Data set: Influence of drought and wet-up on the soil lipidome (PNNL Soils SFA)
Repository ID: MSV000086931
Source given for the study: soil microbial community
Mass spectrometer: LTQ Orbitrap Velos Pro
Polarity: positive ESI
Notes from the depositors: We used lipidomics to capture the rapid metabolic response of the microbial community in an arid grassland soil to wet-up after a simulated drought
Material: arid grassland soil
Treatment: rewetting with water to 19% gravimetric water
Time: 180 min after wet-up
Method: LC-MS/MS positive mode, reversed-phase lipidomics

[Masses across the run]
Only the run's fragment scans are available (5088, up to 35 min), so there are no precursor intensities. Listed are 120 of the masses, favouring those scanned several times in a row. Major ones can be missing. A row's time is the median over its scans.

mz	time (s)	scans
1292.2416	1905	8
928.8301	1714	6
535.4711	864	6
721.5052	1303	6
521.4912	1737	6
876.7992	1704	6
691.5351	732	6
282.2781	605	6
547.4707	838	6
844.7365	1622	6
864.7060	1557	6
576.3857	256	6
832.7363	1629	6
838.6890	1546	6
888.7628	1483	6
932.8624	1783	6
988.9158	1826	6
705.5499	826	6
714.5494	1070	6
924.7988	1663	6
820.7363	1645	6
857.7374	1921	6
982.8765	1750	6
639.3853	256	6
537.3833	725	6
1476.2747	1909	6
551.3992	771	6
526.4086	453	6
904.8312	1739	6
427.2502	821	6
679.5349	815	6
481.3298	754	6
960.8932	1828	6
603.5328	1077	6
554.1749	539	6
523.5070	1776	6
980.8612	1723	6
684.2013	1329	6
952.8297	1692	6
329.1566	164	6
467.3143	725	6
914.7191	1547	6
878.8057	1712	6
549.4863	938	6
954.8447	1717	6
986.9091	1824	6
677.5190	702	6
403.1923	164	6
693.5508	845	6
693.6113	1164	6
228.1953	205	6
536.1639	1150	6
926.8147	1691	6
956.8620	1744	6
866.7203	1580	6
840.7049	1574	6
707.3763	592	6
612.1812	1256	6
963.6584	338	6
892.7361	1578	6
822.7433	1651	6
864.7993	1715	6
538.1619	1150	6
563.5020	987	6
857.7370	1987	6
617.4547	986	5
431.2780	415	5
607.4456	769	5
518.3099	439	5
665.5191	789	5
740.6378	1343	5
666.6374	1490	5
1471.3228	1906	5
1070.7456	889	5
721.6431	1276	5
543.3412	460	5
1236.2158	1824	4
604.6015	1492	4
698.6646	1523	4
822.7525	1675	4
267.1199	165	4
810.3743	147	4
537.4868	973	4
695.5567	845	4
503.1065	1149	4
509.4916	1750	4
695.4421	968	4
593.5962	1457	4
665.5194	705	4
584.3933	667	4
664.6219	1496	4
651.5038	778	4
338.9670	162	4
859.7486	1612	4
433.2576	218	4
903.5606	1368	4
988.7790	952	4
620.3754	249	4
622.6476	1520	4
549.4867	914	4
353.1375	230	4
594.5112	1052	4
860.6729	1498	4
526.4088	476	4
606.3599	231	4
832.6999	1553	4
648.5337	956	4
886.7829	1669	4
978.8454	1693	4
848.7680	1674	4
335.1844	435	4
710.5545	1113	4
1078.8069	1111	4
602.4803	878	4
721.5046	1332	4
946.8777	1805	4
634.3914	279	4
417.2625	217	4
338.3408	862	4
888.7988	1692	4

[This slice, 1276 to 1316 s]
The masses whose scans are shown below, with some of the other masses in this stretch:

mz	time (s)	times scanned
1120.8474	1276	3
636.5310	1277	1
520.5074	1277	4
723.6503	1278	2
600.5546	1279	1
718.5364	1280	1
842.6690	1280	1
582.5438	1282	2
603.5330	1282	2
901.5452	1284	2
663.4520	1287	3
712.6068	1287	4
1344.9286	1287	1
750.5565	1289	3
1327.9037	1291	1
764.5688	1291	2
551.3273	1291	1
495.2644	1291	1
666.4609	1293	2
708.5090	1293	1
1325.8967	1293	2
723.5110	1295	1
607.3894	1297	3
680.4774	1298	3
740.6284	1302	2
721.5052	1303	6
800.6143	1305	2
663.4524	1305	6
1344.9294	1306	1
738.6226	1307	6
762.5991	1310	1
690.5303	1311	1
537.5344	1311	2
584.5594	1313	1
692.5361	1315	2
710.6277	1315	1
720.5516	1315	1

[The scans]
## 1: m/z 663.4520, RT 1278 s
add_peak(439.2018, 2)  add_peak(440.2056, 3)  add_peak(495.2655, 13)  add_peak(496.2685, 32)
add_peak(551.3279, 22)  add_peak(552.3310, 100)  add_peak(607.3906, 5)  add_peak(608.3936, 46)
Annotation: Ion C42H64O4P+, likely [M+H]+ of C42H63O4P; structure open.

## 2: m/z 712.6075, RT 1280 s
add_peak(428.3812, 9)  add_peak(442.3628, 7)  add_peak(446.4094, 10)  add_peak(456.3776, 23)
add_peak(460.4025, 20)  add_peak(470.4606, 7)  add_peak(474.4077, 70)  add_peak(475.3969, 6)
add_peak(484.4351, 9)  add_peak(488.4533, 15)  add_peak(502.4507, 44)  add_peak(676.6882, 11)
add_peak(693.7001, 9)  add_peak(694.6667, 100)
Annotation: Ion formula C42H82NO7+; adduct and structure open. A better scan would help confirm this.

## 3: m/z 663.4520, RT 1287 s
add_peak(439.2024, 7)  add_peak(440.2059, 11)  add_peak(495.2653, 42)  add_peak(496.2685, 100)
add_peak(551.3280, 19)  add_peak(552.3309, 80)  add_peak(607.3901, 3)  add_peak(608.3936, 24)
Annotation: Ion formula C42H64O4P+; adduct and structure open.

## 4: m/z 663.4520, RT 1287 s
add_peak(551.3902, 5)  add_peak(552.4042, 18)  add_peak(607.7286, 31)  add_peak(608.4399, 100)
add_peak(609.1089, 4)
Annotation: Ion formula C42H64O4P+; adduct and structure open. A better scan would help confirm this.

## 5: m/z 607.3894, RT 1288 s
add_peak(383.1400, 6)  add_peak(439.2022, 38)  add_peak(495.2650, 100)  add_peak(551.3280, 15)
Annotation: Ion C38H56O4P+, likely [M+H]+ of C38H55O4P; structure open.
Annotated peaks:
  m/z 551.3280 C34H48O4P+ (loss of C4H8)
  m/z 495.2650 C30H40O4P+
  m/z 439.2022 C26H32O4P+
  m/z 383.1400 C22H24O4P+
Ranked candidates for C38H55O4P [M+H]+:
  CC(C)(C)c1ccc(OP(=O)(Oc2ccc(C(C)(C)C)cc2C(C)(C)C)Oc2ccc(C(C)(C)C)cc2C(C)(C)C)cc1 (in silico) (16%)
  (2-tert-butylphenyl) bis(2,4-ditert-butylphenyl) phosphate, CC(C)(C)c1ccc(OP(=O)(Oc2ccccc2C(C)(C)C)Oc2ccc(C(C)(C)C)cc2C(C)(C)C)c(C(C)(C)C)c1 (4%)
  none of these (80%)

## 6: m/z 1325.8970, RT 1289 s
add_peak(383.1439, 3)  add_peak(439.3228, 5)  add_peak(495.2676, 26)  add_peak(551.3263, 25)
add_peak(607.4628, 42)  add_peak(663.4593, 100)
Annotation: Ion formula C84H127O8P2+; adduct and structure open. This ion alone may not settle the call. Some main peaks are unassigned, so the spectrum may be mixed.

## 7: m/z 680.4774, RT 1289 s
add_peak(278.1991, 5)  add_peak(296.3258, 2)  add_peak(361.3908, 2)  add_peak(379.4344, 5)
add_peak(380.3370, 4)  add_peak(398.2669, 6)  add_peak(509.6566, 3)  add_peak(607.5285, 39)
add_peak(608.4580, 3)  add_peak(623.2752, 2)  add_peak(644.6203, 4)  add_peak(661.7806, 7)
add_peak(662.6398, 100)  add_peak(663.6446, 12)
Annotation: Ion formula probably C42H67NO4P+. This ion alone may not settle the call. Some main peaks are unassigned, so the spectrum may be mixed.

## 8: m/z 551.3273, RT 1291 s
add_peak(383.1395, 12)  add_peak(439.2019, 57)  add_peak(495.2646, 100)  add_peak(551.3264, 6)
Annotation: Ion C34H48O4P+, likely [M+H]+ of C34H47O4P; structure open.
Annotated peaks:
  m/z 551.3264 C34H48O4P+ precursor
  m/z 495.2646 C30H40O4P+ (loss of C4H8)
  m/z 439.2019 C26H32O4P+
  m/z 383.1395 C22H24O4P+
Ranked candidates for C34H47O4P [M+H]+:
  bis(2,4-ditert-butylphenyl) phenyl phosphate, CC(C)(C)c1ccc(OP(=O)(Oc2ccccc2)Oc2ccc(C(C)(C)C)cc2C(C)(C)C)c(C(C)(C)C)c1 (28%)
  CC(C)(C)c1ccc(OP(=O)(Oc2ccc(C(C)(C)C)cc2)Oc2ccc(C(C)(C)C)cc2C(C)(C)C)cc1 (in silico) (3%)
  none of these (69%)

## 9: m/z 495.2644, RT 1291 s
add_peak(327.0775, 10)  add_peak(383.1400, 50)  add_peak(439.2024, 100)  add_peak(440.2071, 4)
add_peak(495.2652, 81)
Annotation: [M+H]+ of C30H39O4P; best candidate, uncertain: tris(4-tert-butylphenyl) phosphate, CC(C)(C)c1ccc(OP(=O)(Oc2ccc(C(C)(C)C)cc2)Oc2ccc(C(C)(C)C)cc2)cc1.
Annotated peaks:
  m/z 495.2652 C30H40O4P+ precursor
  m/z 439.2024 C26H32O4P+ (loss of C4H8)
  m/z 383.1400 C22H24O4P+
  m/z 327.0775 C18H16O4P+
Ranked candidates for C30H39O4P [M+H]+:
  tris(4-tert-butylphenyl) phosphate, CC(C)(C)c1ccc(OP(=O)(Oc2ccc(C(C)(C)C)cc2)Oc2ccc(C(C)(C)C)cc2)cc1 (54%)
  Tris(tert-butylphenyl) phosphate, CC(C)(C)c1ccccc1OP(=O)(Oc1ccccc1C(C)(C)C)Oc1ccccc1C(C)(C)C (9%)
  tris[4-(2-methylpropyl)phenyl] phosphate, CC(C)Cc1ccc(OP(=O)(Oc2ccc(CC(C)C)cc2)Oc2ccc(CC(C)C)cc2)cc1 (6%)
  none of these (31%)

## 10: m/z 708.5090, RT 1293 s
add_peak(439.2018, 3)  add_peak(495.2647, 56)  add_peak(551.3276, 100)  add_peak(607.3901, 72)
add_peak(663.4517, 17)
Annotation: Mass differences fit C2H7N to 663.4517. Ranked ion formulas (unconfirmed): C44H71NO4P+, score 0.16. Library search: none.

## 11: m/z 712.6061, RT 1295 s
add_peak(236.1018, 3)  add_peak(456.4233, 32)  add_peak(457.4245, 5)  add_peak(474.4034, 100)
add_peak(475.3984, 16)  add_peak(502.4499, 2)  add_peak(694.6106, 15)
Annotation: Ion formula C42H82NO7+; adduct and structure open. A better scan would help confirm this.

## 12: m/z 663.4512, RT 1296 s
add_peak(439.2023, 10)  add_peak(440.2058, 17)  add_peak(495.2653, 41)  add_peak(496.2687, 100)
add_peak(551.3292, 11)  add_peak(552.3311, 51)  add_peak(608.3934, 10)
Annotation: Ion formula C42H64O4P+; adduct and structure open. Some main peaks are unassigned, so the spectrum may be mixed.

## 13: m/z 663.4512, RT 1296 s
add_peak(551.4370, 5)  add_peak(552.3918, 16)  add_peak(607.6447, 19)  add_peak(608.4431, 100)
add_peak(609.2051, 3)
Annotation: Ion formula C42H64O4P+; adduct and structure open. A better scan would help confirm this. Some main peaks are unassigned, so the spectrum may be mixed.

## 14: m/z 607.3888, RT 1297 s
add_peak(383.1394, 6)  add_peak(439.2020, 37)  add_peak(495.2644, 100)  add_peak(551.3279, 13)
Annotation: Ion C38H56O4P+, likely [M+H]+ of C38H55O4P; structure open. Class: Organic phosphoric acids and derivatives.
Annotated peaks:
  m/z 551.3279 C34H48O4P+ (loss of C4H8)
  m/z 495.2644 C30H40O4P+
  m/z 439.2020 C26H32O4P+
  m/z 383.1394 C22H24O4P+
Ranked candidates for C38H55O4P [M+H]+:
  CC(C)(C)c1ccc(OP(=O)(Oc2ccc(C(C)(C)C)cc2C(C)(C)C)Oc2ccc(C(C)(C)C)cc2C(C)(C)C)cc1 (in silico) (16%)
  (2-tert-butylphenyl) bis(2,4-ditert-butylphenyl) phosphate, CC(C)(C)c1ccc(OP(=O)(Oc2ccccc2C(C)(C)C)Oc2ccc(C(C)(C)C)cc2C(C)(C)C)c(C(C)(C)C)c1 (4%)
  none of these (80%)

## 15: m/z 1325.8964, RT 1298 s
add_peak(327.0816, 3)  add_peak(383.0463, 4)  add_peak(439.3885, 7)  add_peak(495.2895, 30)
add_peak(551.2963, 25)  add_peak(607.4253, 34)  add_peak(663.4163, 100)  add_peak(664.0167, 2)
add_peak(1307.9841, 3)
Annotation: Ion formula C84H127O8P2+; adduct and structure open. This ion alone may not settle the call. Some main peaks are unassigned, so the spectrum may be mixed.

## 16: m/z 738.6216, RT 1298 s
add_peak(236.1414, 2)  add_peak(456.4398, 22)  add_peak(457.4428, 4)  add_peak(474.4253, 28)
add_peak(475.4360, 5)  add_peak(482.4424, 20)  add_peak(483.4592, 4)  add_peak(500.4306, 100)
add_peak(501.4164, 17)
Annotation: Likely the lipid HexCer 38:1;O2 (C44H85NO8, [M+H-H2O]+).
Annotated peaks:
  m/z 500.4306 C29H58NO5+
  m/z 475.4360 C28H59O5+
  m/z 456.4398 C28H58NO3+

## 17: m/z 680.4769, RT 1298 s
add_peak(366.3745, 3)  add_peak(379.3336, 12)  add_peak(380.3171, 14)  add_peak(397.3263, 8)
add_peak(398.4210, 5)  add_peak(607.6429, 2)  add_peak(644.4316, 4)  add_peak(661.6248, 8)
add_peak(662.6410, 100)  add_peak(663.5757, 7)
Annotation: Ion formula probably C42H67NO4P+. This ion alone may not settle the call. Some main peaks are unassigned, so the spectrum may be mixed.

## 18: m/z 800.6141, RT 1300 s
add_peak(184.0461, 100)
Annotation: Ion formula probably C45H87NO8P+.

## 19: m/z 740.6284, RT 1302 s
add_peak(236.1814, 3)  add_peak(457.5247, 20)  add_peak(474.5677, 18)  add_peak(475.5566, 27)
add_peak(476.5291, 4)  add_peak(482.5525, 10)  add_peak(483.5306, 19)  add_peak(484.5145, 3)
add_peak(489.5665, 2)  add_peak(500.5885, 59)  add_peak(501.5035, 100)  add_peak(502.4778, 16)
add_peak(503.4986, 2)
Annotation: Ion formula probably C44H84NO7+. The selected precursor is its M+2 isotope peak.

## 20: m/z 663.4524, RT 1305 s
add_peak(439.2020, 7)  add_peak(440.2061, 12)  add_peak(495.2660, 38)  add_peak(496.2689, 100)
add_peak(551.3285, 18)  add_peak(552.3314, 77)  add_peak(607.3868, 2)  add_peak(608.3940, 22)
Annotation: Ion formula C42H64O4P+; adduct and structure open.

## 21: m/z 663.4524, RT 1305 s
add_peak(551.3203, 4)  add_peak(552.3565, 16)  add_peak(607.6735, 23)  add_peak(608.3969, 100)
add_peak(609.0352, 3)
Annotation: Ion C42H64O4P+, likely [M+H]+ of C42H63O4P; structure open.
Annotated peaks:
  m/z 608.3969 C38H57O4P+•
Ranked candidates for C42H63O4P [M+H]+:
  Tris(2,4-di-tert-butylphenyl)phosphate, CC(C)(C)c1ccc(OP(=O)(Oc2ccc(C(C)(C)C)cc2C(C)(C)C)Oc2ccc(C(C)(C)C)cc2C(C)(C)C)c(C(C)(C)C)c1 (28%)
  none of these (72%)

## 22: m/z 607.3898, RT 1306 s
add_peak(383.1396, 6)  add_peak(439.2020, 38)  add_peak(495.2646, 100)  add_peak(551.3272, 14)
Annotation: Ion C38H56O4P+, likely [M+H]+ of C38H55O4P; structure open.
Annotated peaks:
  m/z 551.3272 C34H48O4P+ (loss of C4H8)
  m/z 495.2646 C30H40O4P+
  m/z 439.2020 C26H32O4P+
  m/z 383.1396 C22H24O4P+
Ranked candidates for C38H55O4P [M+H]+:
  CC(C)(C)c1ccc(OP(=O)(Oc2ccc(C(C)(C)C)cc2C(C)(C)C)Oc2ccc(C(C)(C)C)cc2C(C)(C)C)cc1 (in silico) (16%)
  (2-tert-butylphenyl) bis(2,4-ditert-butylphenyl) phosphate, CC(C)(C)c1ccc(OP(=O)(Oc2ccccc2C(C)(C)C)Oc2ccc(C(C)(C)C)cc2C(C)(C)C)c(C(C)(C)C)c1 (4%)
  none of these (80%)

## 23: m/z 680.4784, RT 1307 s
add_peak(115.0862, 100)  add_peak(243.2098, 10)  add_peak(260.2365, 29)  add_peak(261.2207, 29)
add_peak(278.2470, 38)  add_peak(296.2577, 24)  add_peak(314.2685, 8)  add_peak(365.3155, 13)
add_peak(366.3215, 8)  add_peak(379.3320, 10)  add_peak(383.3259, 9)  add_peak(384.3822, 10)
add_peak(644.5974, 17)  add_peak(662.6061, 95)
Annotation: Ion formula probably C42H67NO4P+. This ion alone may not settle the call.

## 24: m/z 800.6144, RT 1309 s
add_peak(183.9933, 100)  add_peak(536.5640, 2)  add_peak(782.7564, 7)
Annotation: Ion formula probably C45H87NO8P+. Class: Glycerophospholipids.

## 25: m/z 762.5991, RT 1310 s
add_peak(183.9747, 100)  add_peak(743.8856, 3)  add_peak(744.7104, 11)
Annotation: Ion formula probably C42H85NO8P+. A better scan would help confirm this. Some main peaks are unassigned, so the spectrum may be mixed.

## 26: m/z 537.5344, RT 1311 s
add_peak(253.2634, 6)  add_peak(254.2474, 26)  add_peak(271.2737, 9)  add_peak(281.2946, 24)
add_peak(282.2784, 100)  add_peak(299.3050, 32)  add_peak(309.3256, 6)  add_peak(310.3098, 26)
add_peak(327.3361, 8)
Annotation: [M+H]+ of C34H68N2O2; a weak lead is N-[2-(hexadecanoylamino)ethyl]hexadecanamide, CCCCCCCCCCCCCCCC(=O)NCCNC(=O)CCCCCCCCCCCCCCC or something close to it. Class: Fatty Acyls.
Annotated peaks:
  m/z 327.3361 C20H43N2O+
  m/z 310.3098 C20H40NO+
  m/z 309.3256 C20H41N2+
  m/z 299.3050 C18H39N2O+
  m/z 282.2784 C18H36NO+
  m/z 281.2946 C18H37N2+
  m/z 271.2737 C16H35N2O+
  m/z 254.2474 C16H32NO+
  m/z 253.2634 C16H33N2+

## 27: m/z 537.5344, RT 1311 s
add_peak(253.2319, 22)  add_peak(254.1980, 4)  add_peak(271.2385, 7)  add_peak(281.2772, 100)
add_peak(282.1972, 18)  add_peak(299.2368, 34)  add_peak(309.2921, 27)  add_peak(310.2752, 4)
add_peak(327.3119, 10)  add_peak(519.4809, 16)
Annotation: Ion formula C34H69N2O2+; adduct and structure open. A better scan would help confirm this. Some main peaks are unassigned, so the spectrum may be mixed.

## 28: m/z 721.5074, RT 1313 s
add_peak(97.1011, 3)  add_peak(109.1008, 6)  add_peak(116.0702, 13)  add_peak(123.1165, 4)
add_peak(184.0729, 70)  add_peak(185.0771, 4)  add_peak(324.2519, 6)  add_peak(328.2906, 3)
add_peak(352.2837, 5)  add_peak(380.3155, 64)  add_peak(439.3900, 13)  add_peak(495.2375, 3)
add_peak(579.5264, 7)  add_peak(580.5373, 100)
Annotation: Small ions: 116.0702 C5H10NO2+, 109.1008 C8H13+. No formula scored well. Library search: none.

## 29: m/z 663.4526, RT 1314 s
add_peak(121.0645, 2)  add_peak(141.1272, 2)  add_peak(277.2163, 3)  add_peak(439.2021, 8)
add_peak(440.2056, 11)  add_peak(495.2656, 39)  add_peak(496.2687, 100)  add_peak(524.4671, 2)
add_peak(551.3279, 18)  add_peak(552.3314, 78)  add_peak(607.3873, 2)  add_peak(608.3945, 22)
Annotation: Ion formula C42H64O4P+; adduct and structure open.

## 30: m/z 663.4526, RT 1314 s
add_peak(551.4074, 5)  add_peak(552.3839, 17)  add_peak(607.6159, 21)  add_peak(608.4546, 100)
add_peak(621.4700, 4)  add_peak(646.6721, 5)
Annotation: Ion formula C42H64O4P+; adduct and structure open. A better scan would help confirm this. Some main peaks are unassigned, so the spectrum may be mixed.

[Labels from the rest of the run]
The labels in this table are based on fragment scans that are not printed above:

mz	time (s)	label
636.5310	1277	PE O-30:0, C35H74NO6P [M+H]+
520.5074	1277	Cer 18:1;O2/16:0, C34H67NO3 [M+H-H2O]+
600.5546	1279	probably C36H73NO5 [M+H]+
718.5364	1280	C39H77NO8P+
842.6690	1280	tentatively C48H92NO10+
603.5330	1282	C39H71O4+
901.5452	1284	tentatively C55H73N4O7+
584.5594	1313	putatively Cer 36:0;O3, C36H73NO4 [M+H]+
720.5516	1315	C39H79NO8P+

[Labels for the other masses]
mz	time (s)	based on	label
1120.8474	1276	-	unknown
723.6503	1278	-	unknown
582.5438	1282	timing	probably [M+H-H2O]+ of the molecule that gives 600.5546 (C36H73NO5)
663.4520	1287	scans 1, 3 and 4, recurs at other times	probably C42H63O4P [M+H]+ (perhaps background, or a peak's tail)
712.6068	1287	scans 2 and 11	probably C42H82NO7+
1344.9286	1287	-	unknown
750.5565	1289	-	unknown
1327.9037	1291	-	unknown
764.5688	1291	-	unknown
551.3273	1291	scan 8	probably C34H47O4P [M+H]+
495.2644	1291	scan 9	tentatively tris(4-tert-butylphenyl) phosphate, C30H39O4P [M+H]+, usually a lab contaminant
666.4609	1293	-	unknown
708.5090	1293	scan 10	unknown
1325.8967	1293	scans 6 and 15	probably C84H127O8P2+ (the spectrum may be mixed)
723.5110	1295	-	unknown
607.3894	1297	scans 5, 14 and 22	probably C38H55O4P [M+H]+
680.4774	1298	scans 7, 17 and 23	tentatively C42H67NO4P+ (the spectrum may be mixed)
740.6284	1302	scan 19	perhaps an isotope peak of C44H84NO7+
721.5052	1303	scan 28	unknown
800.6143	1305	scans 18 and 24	tentatively C45H87NO8P+
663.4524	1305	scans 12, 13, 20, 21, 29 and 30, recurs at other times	probably C42H63O4P [M+H]+ (perhaps background, or a peak's tail)
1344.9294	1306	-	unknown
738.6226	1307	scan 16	likely HexCer 38:1;O2, C44H85NO8 [M+H-H2O]+
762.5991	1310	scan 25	tentatively C42H85NO8P+ (the spectrum may be mixed)
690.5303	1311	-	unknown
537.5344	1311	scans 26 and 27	tentatively N-[2-(hexadecanoylamino)ethyl]hexadecanamide or an isomer, C34H68N2O2 [M+H]+, usually a lab contaminant
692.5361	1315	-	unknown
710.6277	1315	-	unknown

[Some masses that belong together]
- At 1279 s, 2 masses probably come from one molecule, C36H73NO5: 600.5546 [M+H]+ and 582.5438 [M+H-H2O]+.